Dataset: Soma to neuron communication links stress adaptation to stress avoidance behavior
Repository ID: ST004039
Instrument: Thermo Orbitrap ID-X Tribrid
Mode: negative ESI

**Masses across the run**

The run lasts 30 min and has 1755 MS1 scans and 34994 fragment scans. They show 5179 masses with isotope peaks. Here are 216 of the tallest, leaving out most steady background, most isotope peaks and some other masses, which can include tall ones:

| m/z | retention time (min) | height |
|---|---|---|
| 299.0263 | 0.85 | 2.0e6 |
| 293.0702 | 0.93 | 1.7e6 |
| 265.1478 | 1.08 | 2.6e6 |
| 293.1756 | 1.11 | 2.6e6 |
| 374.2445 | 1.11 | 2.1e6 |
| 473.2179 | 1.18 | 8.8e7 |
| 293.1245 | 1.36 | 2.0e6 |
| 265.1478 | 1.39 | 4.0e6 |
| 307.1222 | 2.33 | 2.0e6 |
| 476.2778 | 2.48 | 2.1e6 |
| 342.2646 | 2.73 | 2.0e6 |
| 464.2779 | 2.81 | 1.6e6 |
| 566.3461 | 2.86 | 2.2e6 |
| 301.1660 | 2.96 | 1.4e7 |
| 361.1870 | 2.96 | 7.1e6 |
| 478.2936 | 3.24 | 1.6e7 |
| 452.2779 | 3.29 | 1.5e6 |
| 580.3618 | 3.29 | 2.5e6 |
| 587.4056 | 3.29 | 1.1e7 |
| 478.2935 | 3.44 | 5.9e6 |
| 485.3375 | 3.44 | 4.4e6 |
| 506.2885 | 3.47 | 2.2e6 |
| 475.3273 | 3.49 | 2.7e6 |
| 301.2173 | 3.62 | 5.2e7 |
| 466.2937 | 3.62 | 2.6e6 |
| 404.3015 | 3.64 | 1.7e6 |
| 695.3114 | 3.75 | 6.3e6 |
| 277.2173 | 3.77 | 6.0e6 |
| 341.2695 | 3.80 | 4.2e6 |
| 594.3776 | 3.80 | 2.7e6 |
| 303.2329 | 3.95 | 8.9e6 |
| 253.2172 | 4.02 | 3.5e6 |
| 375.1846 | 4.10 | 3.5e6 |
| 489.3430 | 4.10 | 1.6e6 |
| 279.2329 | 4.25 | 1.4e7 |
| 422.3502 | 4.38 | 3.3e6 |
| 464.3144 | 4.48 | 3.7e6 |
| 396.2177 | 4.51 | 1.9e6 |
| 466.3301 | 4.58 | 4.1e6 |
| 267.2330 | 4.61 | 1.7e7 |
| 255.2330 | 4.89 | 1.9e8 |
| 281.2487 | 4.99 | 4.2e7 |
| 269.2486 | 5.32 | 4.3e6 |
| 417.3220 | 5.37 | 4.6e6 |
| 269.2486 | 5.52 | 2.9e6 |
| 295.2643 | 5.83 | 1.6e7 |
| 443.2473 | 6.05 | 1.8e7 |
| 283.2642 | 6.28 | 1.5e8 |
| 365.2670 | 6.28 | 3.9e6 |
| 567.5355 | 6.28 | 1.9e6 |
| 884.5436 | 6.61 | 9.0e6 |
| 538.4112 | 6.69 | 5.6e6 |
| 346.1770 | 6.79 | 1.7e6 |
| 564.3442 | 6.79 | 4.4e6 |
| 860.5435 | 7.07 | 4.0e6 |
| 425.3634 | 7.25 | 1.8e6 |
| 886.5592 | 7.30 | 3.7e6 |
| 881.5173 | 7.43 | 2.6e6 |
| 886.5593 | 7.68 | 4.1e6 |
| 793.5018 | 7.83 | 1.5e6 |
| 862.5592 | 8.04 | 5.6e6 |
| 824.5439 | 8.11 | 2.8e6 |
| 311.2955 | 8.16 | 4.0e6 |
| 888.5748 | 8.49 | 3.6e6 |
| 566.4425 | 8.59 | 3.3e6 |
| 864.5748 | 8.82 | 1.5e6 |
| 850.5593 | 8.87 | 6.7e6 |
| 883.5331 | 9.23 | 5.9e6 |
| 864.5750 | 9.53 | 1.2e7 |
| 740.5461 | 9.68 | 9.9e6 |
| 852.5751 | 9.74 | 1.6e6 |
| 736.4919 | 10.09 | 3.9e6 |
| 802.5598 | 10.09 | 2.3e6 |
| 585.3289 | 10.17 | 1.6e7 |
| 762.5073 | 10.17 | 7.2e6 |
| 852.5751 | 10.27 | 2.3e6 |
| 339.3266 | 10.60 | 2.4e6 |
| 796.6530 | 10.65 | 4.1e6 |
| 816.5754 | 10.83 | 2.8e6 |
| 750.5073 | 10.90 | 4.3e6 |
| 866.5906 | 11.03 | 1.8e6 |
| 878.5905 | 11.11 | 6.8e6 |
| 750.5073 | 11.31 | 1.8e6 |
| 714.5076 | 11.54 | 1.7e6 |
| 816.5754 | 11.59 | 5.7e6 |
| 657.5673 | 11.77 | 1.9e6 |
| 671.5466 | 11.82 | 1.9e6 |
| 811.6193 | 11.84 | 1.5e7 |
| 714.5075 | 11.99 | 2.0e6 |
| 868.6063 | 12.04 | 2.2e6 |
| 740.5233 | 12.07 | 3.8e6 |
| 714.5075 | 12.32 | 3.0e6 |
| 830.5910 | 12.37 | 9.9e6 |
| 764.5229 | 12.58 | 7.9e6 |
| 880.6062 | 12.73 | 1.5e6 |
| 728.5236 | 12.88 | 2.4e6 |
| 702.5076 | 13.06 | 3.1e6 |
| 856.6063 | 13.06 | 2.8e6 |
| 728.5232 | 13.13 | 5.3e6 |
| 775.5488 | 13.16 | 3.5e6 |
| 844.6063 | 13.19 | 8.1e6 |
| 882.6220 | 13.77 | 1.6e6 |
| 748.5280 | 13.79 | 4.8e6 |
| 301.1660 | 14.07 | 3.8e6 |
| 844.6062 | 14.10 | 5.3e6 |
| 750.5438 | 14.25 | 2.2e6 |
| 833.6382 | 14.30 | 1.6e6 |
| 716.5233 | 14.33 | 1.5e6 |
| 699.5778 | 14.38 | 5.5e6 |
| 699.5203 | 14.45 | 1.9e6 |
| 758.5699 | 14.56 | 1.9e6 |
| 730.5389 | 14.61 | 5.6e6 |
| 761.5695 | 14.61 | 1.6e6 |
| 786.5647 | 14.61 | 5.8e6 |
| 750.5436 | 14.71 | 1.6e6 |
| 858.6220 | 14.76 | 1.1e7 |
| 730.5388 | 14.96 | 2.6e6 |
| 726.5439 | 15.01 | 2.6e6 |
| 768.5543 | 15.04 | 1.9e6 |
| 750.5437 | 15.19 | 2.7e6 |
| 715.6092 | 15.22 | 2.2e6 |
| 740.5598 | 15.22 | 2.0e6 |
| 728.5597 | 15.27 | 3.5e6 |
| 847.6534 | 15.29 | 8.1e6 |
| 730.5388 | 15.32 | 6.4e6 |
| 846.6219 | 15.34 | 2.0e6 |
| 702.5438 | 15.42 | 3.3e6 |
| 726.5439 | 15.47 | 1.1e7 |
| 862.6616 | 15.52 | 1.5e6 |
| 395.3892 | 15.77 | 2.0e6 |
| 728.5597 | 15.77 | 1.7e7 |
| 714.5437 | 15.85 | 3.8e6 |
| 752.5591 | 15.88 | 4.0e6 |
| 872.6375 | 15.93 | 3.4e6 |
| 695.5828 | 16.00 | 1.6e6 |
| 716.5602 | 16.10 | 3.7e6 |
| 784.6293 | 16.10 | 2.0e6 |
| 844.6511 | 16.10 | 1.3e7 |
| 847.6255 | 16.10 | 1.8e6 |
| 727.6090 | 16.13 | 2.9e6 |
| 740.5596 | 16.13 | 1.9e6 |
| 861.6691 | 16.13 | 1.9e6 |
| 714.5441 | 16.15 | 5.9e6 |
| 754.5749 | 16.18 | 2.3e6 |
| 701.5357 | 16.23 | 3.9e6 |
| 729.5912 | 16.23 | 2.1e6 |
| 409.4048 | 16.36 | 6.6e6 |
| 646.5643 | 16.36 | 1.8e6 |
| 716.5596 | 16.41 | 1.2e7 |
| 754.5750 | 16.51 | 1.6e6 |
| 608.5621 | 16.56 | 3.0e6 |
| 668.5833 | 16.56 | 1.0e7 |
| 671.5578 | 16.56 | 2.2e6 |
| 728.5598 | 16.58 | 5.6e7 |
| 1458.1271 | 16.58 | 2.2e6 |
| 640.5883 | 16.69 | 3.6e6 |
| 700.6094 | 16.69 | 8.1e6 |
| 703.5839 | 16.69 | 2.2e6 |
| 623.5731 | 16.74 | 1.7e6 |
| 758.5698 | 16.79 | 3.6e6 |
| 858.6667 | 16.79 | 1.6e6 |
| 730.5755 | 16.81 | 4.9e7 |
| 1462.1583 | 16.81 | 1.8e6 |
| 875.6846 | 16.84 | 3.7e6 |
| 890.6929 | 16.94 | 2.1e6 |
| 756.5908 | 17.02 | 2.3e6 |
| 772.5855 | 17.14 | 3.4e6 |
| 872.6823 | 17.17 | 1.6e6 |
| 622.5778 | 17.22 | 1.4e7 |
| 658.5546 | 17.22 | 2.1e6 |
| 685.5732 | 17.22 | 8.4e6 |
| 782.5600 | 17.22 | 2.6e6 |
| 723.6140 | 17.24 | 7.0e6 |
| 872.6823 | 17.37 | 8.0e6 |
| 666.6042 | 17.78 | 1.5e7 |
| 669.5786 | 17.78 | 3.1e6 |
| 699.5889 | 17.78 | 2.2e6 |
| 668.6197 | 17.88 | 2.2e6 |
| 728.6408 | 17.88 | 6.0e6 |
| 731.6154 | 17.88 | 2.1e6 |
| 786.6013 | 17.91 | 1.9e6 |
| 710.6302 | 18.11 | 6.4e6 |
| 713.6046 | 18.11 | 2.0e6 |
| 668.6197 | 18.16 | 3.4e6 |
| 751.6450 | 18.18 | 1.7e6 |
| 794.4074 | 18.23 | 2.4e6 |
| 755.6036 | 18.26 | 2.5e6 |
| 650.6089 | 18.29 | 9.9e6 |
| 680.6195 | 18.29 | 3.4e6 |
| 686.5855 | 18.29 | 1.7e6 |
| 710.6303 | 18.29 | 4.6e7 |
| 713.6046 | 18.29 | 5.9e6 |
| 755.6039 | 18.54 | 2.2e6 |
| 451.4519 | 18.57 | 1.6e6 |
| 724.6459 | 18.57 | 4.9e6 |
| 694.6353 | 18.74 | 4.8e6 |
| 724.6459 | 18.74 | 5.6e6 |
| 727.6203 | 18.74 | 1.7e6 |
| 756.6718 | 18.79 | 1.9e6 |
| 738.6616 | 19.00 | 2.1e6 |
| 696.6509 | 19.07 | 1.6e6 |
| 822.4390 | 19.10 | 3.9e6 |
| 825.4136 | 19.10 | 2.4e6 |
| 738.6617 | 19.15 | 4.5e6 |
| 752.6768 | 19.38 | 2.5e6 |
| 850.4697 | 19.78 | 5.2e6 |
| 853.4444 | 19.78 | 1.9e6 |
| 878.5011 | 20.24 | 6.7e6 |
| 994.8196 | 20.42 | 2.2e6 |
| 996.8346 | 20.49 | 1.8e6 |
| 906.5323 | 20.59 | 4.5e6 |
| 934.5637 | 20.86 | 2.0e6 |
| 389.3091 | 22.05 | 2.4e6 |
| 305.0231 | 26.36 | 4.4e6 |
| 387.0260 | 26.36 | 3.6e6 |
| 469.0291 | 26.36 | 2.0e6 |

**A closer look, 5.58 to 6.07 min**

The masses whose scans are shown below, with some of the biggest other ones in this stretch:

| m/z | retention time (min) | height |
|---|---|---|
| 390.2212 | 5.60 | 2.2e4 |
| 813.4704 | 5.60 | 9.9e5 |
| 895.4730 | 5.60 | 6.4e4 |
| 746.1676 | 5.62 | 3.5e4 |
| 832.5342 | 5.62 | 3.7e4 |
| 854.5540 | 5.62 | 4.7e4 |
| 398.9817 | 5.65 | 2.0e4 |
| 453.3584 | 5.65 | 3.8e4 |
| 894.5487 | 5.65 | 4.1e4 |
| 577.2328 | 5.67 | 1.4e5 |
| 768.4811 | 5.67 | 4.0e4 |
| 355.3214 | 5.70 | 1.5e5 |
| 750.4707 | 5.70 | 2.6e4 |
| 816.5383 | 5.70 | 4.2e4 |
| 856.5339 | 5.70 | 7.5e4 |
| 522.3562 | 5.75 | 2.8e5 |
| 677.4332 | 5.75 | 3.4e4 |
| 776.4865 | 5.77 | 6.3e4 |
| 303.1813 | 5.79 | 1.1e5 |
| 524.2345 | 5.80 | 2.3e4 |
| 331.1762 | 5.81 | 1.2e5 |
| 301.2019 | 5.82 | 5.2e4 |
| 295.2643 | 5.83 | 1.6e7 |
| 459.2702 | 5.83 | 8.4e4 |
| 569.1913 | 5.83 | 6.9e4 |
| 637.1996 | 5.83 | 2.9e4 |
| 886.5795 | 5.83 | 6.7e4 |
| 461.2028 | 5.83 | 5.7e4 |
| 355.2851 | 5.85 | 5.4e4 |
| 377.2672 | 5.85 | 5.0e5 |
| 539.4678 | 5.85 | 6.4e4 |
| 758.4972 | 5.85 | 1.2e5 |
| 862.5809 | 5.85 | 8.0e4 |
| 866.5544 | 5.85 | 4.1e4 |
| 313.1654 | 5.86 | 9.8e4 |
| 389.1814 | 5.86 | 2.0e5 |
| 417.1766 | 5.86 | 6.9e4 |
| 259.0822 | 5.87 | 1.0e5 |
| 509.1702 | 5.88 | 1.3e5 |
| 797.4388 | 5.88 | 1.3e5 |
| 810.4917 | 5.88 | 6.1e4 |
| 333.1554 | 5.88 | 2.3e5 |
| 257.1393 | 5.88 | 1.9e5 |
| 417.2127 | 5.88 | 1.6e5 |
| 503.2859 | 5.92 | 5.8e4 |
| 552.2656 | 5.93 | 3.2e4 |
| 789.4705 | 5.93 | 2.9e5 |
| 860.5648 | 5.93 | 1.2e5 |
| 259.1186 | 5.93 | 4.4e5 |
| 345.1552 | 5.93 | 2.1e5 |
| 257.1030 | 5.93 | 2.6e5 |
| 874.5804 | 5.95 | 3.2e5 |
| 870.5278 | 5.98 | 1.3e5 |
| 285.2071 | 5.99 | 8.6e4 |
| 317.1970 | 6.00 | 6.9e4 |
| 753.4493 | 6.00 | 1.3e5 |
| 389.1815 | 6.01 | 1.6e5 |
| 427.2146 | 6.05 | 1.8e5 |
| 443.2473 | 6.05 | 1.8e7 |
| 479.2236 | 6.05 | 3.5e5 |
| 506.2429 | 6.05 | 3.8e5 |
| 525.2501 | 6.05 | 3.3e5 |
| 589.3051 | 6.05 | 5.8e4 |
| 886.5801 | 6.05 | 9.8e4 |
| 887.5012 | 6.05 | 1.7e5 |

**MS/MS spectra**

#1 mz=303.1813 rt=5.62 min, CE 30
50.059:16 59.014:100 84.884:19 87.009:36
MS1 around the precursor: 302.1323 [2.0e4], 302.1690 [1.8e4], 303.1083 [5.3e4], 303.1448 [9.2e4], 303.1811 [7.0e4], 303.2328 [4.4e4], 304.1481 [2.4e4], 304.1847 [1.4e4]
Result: Composition C15H27O6-; not identified further. Confidence 0.93.
Fragment ions: 59.014 C2H3O2- | 87.009 C3H3O3-

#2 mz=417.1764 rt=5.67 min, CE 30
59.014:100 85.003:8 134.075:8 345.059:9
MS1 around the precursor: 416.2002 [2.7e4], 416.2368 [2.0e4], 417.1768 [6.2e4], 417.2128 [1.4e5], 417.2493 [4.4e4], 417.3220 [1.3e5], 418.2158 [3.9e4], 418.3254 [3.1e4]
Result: Best ion formula, uncertain: C19H29O10-. Confidence 0.85. The spectrum may be mixed.
Fragment ions: 59.014 C2H3O2-

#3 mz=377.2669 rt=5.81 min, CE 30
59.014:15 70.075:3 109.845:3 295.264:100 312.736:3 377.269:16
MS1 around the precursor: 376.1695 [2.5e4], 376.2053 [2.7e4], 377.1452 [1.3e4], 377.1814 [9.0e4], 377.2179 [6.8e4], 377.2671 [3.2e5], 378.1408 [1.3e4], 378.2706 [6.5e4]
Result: Composition C21H38NaO4-; not identified further. Another ion of the same compound would help confirm this. Confidence 0.95.
Fragment ions: 59.014 C2H3O2- | 295.264 C19H35O2- | 377.269 C21H38NaO4- precursor

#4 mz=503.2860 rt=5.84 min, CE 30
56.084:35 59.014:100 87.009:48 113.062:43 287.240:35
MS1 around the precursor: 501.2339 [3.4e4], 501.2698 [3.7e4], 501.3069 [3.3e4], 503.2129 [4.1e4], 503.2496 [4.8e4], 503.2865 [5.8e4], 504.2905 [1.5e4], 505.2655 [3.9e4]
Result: Best ion formula, uncertain: C25H43O10-. Another ion of the same compound would help confirm this. Confidence 0.71. The spectrum may be mixed.
Fragment ions: 59.014 C2H3O2- | 87.009 C3H3O3- | 113.062 C6H9O2-

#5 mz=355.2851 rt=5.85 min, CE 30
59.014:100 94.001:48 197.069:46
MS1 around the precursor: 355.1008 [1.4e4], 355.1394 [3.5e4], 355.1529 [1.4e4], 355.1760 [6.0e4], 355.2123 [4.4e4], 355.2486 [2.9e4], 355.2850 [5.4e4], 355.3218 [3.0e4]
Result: Composition C21H39O4-; not identified further. Confidence 0.97.
Fragment ions: 59.014 C2H3O2-

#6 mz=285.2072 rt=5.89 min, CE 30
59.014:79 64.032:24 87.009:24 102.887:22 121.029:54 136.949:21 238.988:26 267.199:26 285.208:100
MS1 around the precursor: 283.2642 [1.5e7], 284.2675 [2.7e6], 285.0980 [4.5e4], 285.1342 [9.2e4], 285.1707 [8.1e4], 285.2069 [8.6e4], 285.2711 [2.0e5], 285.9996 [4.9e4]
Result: Composition C16H29O4-; not identified further. Confidence 1.00.
Fragment ions: 59.014 C2H3O2- | 64.032 C5H4-• | 87.009 C3H3O3- | 121.029 C7H5O2- | 285.208 C16H29O4- precursor

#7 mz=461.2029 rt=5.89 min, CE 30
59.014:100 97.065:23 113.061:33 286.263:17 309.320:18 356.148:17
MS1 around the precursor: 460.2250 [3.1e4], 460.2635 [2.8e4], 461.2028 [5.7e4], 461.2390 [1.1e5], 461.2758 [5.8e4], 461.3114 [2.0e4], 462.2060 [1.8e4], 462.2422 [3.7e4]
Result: Composition C21H33O11-; not identified further. Confidence 0.97.
Fragment ions: 59.014 C2H3O2- | 97.065 C6H9O- | 113.061 C6H9O2- | 356.148 C17H24O8-•

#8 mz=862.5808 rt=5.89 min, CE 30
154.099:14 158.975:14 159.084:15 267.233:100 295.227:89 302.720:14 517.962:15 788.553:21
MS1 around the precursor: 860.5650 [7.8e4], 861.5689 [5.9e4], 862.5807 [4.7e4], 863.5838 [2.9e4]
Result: Best ion formula, uncertain: C45H85NO12P-. Confidence 0.52.
Fragment ions: 267.233 C17H31O2- | 295.227 C18H31O3-

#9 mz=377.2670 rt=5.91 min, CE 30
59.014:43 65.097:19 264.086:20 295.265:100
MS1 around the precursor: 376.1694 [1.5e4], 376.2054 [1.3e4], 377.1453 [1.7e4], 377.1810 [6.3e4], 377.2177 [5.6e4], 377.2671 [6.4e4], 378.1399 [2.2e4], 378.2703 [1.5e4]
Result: Composition C21H38NaO4-; not identified further. Another ion of the same compound would help confirm this. Confidence 0.95.
Fragment ions: 59.014 C2H3O2- | 295.265 C19H35O2-

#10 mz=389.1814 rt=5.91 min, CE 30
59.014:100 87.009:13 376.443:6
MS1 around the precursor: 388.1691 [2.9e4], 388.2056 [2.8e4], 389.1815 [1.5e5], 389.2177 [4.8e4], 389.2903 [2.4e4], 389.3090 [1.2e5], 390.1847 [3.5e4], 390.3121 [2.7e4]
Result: Composition C18H29O9-; not identified further. Confidence 0.94.
Fragment ions: 59.014 C2H3O2- | 87.009 C3H3O3-

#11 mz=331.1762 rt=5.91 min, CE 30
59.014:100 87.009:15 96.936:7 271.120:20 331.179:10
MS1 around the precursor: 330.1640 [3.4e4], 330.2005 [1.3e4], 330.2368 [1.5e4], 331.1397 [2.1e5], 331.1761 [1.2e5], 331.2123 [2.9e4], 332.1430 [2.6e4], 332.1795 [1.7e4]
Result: Composition C16H27O7-; not identified further. Confidence 0.98.
Fragment ions: 59.014 C2H3O2- | 87.009 C3H3O3- | 331.179 C16H27O7- precursor

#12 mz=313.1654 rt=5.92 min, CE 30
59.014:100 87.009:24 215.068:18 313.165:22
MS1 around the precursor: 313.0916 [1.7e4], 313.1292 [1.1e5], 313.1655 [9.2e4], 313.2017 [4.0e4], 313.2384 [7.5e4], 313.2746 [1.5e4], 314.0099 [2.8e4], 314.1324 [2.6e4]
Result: Composition C16H25O6-; not identified further. Confidence 0.92.
Fragment ions: 59.014 C2H3O2- | 87.009 C3H3O3- | 313.165 C16H25O6- precursor

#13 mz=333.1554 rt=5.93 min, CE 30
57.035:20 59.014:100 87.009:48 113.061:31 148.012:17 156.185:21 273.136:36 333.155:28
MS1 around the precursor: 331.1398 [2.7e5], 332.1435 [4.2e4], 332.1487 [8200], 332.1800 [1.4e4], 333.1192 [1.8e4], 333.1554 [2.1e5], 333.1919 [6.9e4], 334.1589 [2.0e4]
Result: Composition C15H25O8-; not identified further. Confidence 0.98.
Fragment ions: 57.035 C3H5O- | 59.014 C2H3O2- | 87.009 C3H3O3- | 113.061 C6H9O2- | 333.155 C15H25O8- precursor

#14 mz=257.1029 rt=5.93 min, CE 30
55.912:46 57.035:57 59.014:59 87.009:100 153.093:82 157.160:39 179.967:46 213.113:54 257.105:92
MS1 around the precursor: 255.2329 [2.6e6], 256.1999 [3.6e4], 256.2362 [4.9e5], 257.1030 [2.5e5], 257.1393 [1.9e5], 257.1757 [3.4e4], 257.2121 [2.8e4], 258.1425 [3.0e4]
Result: Composition C12H17O6-; not identified further. Confidence 0.99.
Fragment ions: 57.035 C3H5O- | 59.014 C2H3O2- | 87.009 C3H3O3- | 153.093 C9H13O2- | 213.113 C11H17O4- | 257.105 C12H17O6- precursor

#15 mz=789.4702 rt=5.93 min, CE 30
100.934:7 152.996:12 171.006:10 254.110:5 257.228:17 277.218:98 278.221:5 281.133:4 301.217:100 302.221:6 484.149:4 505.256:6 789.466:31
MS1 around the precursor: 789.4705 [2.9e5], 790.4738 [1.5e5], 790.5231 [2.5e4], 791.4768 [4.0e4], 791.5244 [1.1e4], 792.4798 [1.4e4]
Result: Level 3: PG 18:3_20:5 | C44H71O10P | [M-H]-.
Fragment ions: 152.996 C3H6O5P- | 171.006 C3H8O6P- | 257.228 C19H29- | 277.218 C18H29O2- | 301.217 C20H29O2- | 789.466 C44H70O10P- precursor

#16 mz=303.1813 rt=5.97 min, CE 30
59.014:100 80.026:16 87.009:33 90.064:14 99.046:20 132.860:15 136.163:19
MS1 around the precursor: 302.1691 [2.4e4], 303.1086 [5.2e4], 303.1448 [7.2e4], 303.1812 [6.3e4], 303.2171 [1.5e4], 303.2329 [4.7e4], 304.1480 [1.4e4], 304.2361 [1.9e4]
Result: Composition C15H27O6-; not identified further. Confidence 0.98.
Fragment ions: 59.014 C2H3O2- | 80.026 C5H4O-• | 87.009 C3H3O3- | 99.046 C5H7O2-

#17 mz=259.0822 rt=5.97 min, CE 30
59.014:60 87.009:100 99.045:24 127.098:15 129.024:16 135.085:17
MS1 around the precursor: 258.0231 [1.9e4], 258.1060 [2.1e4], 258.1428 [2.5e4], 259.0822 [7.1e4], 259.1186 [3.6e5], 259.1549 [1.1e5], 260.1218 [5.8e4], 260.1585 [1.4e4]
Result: Composition C11H15O7-; not identified further. Confidence 0.99.
Fragment ions: 59.014 C2H3O2- | 87.009 C3H3O3- | 99.045 C5H7O2-

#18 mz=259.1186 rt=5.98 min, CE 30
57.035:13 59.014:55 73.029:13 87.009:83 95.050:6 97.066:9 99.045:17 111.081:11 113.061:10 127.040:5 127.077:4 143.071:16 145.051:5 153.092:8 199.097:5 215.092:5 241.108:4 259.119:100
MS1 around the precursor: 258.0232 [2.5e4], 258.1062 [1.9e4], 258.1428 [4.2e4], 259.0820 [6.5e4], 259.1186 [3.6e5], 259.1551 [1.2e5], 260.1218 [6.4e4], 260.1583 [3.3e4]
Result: Composition C12H19O6-; not identified further. Confidence 1.00.
Fragment ions: 57.035 C3H5O- | 59.014 C2H3O2- | 73.029 C3H5O2- | 87.009 C3H3O3- | 95.050 C6H7O- | 97.066 C6H9O- | 99.045 C5H7O2- | 111.081 C7H11O- | 113.061 C6H9O2- | 127.040 C6H7O3- | 127.077 C7H11O2- | 143.071 C7H11O3- | 145.051 C6H9O4- | 153.092 C9H13O2- | 199.097 C10H15O4- | 215.092 C10H15O5- | 241.108 C12H17O5- | 259.119 C12H19O6- precursor

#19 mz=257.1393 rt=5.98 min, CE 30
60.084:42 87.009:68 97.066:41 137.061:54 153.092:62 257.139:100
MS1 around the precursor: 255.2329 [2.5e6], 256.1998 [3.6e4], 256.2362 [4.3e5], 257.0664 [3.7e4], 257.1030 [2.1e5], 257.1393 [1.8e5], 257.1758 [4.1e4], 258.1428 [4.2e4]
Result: Composition C13H21O5-; not identified further. Confidence 0.95.
Fragment ions: 87.009 C3H3O3- | 97.066 C6H9O- | 137.061 C8H9O2- | 153.092 C9H13O2- | 257.139 C13H21O5- precursor

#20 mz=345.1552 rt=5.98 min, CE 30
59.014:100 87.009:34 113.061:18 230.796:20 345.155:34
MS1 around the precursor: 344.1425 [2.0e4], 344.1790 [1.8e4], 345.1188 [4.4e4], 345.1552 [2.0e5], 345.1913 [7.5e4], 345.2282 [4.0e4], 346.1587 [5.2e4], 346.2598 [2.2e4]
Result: Composition C16H25O8-; not identified further. Confidence 0.92.
Fragment ions: 59.014 C2H3O2- | 87.009 C3H3O3- | 113.061 C6H9O2- | 345.155 C16H25O8- precursor

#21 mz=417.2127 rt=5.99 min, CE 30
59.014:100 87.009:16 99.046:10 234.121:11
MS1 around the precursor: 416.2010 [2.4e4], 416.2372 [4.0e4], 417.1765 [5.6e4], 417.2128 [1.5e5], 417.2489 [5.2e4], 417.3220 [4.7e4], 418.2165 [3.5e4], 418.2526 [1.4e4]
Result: Composition C20H33O9-; not identified further. Confidence 0.92.
Fragment ions: 59.014 C2H3O2- | 87.009 C3H3O3- | 99.046 C5H7O2-

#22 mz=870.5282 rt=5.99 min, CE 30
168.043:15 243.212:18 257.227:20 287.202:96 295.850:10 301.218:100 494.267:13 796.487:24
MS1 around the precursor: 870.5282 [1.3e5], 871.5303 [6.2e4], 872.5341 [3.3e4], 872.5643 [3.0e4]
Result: Best ion formula, uncertain: C49H77NO10P-.
Fragment ions: 168.043 C4H11NO4P- | 243.212 C18H27- | 257.227 C19H29- | 287.202 C19H27O2- | 301.218 C20H29O2- | 494.267 C26H41NO6P-

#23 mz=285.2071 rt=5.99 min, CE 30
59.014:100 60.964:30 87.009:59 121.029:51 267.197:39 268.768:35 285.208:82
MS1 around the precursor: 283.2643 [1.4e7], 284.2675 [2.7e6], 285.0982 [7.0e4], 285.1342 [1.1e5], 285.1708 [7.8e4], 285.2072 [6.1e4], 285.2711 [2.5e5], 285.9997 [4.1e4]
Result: Composition C16H29O4-; not identified further. Confidence 1.00.
Fragment ions: 59.014 C2H3O2- | 87.009 C3H3O3- | 121.029 C7H5O2- | 267.197 C16H27O3- | 285.208 C16H29O4- precursor

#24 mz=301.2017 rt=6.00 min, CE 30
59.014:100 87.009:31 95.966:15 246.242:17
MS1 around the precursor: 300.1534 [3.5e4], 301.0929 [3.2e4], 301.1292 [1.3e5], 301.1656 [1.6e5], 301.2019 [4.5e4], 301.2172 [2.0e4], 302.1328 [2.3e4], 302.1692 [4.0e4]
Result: Composition C16H29O5-; not identified further. Confidence 0.95.
Fragment ions: 59.014 C2H3O2- | 87.009 C3H3O3-

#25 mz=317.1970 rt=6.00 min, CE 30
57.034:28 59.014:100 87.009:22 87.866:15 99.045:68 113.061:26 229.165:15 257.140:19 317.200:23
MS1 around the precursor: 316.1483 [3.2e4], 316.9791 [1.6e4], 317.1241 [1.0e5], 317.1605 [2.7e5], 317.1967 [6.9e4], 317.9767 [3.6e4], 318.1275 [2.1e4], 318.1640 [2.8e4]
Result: Composition C16H29O6-; not identified further. Confidence 0.98.
Fragment ions: 57.034 C3H5O- | 59.014 C2H3O2- | 87.009 C3H3O3- | 99.045 C5H7O2- | 113.061 C6H9O2- | 257.140 C13H21O5- | 317.200 C16H29O6- precursor

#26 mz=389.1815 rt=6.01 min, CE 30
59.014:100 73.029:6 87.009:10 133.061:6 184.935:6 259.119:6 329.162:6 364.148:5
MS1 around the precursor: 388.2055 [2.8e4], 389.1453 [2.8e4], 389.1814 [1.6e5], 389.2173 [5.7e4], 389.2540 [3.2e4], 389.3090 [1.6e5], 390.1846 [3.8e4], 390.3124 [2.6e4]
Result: Composition C18H29O9-; not identified further. Confidence 0.98.
Fragment ions: 59.014 C2H3O2- | 73.029 C3H5O2- | 87.009 C3H3O3- | 259.119 C12H19O6-

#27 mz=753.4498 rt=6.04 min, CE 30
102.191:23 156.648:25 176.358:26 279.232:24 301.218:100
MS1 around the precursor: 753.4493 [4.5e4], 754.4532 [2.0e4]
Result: Tentatively CCC=CCC=CCC=CCC=CCC=CCCCC(=O)OCC(COP(=O)(O)OC)OC(=O)CCCC=CCC=CCC=CCC=CCC=CCC or a related isomer (C44H67O8P, [M-H]-). Confidence 0.58. Likely class: Glycerophospholipids. This scan alone may not settle the call.
Fragment ions: 301.218 C20H29O2-

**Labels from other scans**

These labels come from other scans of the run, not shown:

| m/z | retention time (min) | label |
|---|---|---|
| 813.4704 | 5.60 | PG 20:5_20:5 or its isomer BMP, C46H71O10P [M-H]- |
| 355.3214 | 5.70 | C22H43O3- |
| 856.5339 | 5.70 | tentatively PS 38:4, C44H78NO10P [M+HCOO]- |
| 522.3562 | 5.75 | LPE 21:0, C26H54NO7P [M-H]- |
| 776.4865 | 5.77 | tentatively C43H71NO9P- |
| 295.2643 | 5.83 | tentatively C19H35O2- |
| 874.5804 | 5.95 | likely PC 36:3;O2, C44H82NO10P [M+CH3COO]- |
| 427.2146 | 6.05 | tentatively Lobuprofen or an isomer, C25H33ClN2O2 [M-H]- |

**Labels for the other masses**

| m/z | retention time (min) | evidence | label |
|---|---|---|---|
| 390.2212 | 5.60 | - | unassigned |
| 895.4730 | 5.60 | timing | probably [M-H+CH3COONa]- of the molecule that gives 813.4704 (PG 20:5_20:5 or its isomer BMP) |
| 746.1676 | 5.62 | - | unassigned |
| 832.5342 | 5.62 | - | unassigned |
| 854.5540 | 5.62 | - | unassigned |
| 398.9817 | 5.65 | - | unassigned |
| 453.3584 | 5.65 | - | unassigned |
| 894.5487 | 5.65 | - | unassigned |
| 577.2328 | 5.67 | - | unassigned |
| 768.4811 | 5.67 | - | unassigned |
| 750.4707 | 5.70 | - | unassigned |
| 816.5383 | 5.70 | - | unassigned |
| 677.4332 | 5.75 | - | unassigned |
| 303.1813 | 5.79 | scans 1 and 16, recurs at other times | C15H27O6- (perhaps background, or a peak's tail) |
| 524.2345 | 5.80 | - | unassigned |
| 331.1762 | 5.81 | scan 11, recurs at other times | C16H27O7- (perhaps background, or a peak's tail) |
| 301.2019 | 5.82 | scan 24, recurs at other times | C16H29O5- (perhaps background, or a peak's tail) |
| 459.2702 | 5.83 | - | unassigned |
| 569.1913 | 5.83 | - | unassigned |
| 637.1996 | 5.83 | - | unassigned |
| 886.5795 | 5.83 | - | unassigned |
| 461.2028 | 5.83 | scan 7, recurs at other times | C21H33O11- (perhaps background, or a peak's tail) |
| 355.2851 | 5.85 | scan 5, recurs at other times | C21H39O4- (perhaps background, or a peak's tail) |
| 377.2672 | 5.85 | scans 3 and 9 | probably C21H38NaO4- |
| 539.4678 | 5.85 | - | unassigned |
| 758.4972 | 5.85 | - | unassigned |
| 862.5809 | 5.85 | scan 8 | tentatively C45H85NO12P- |
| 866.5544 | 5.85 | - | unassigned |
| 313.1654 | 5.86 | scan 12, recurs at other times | C16H25O6- (perhaps background, or a peak's tail) |
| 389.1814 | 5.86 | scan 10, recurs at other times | C18H29O9- (perhaps background, or a peak's tail) |
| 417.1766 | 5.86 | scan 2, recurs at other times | tentatively C19H29O10- (the spectrum may be mixed) (perhaps background, or a peak's tail) |
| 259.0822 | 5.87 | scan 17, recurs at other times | C11H15O7- (perhaps background, or a peak's tail) |
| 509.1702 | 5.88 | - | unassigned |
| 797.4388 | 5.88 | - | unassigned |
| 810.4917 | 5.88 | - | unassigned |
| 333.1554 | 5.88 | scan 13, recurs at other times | C15H25O8- (perhaps background, or a peak's tail) |
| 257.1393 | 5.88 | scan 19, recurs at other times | C13H21O5- (perhaps background, or a peak's tail) |
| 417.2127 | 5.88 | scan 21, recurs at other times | C20H33O9- (perhaps background, or a peak's tail) |
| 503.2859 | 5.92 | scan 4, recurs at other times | tentatively C25H43O10- (the spectrum may be mixed) (perhaps background, or a peak's tail) |
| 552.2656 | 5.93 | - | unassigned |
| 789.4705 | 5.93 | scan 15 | PG 18:3_20:5 or its isomer BMP, C44H71O10P [M-H]- |
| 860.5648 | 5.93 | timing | probably [M+HCOO]- of the molecule that gives 874.5804 (likely PC 36:3;O2) |
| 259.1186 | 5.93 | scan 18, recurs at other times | C12H19O6- (perhaps background, or a peak's tail) |
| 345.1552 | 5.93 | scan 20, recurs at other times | C16H25O8- (perhaps background, or a peak's tail) |
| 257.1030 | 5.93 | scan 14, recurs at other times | C12H17O6- (perhaps background, or a peak's tail) |
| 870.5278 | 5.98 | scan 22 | tentatively C49H77NO10P- |
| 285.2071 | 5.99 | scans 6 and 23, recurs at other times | C16H29O4- (perhaps background, or a peak's tail) |
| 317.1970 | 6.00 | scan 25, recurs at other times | C16H29O6- (perhaps background, or a peak's tail) |
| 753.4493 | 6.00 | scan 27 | tentatively CCC=CCC=CCC=CCC=CCC=CCCCC(=O)OCC(COP(=O)(O)OC)OC(=O)CCCC=CCC=CCC=CCC=CCC=CCC or an isomer, C44H67O8P [M-H]- |
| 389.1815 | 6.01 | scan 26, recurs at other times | C18H29O9- (perhaps background, or a peak's tail) |
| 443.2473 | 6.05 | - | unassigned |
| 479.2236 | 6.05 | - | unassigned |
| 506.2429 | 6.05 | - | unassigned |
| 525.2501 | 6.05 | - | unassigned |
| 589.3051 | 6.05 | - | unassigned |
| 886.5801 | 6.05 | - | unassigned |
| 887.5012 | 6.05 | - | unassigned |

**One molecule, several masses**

- At 5.60 min, 2 masses probably come from one molecule, PG 20:5_20:5 or its isomer BMP (C46H71O10P): 813.4704 [M-H]- and 895.4730 [M-H+CH3COONa]-.
- At 5.95 min, 2 masses probably come from one molecule, likely PC 36:3;O2 (C44H82NO10P): 874.5804 [M+CH3COO]- and 860.5648 [M+HCOO]-.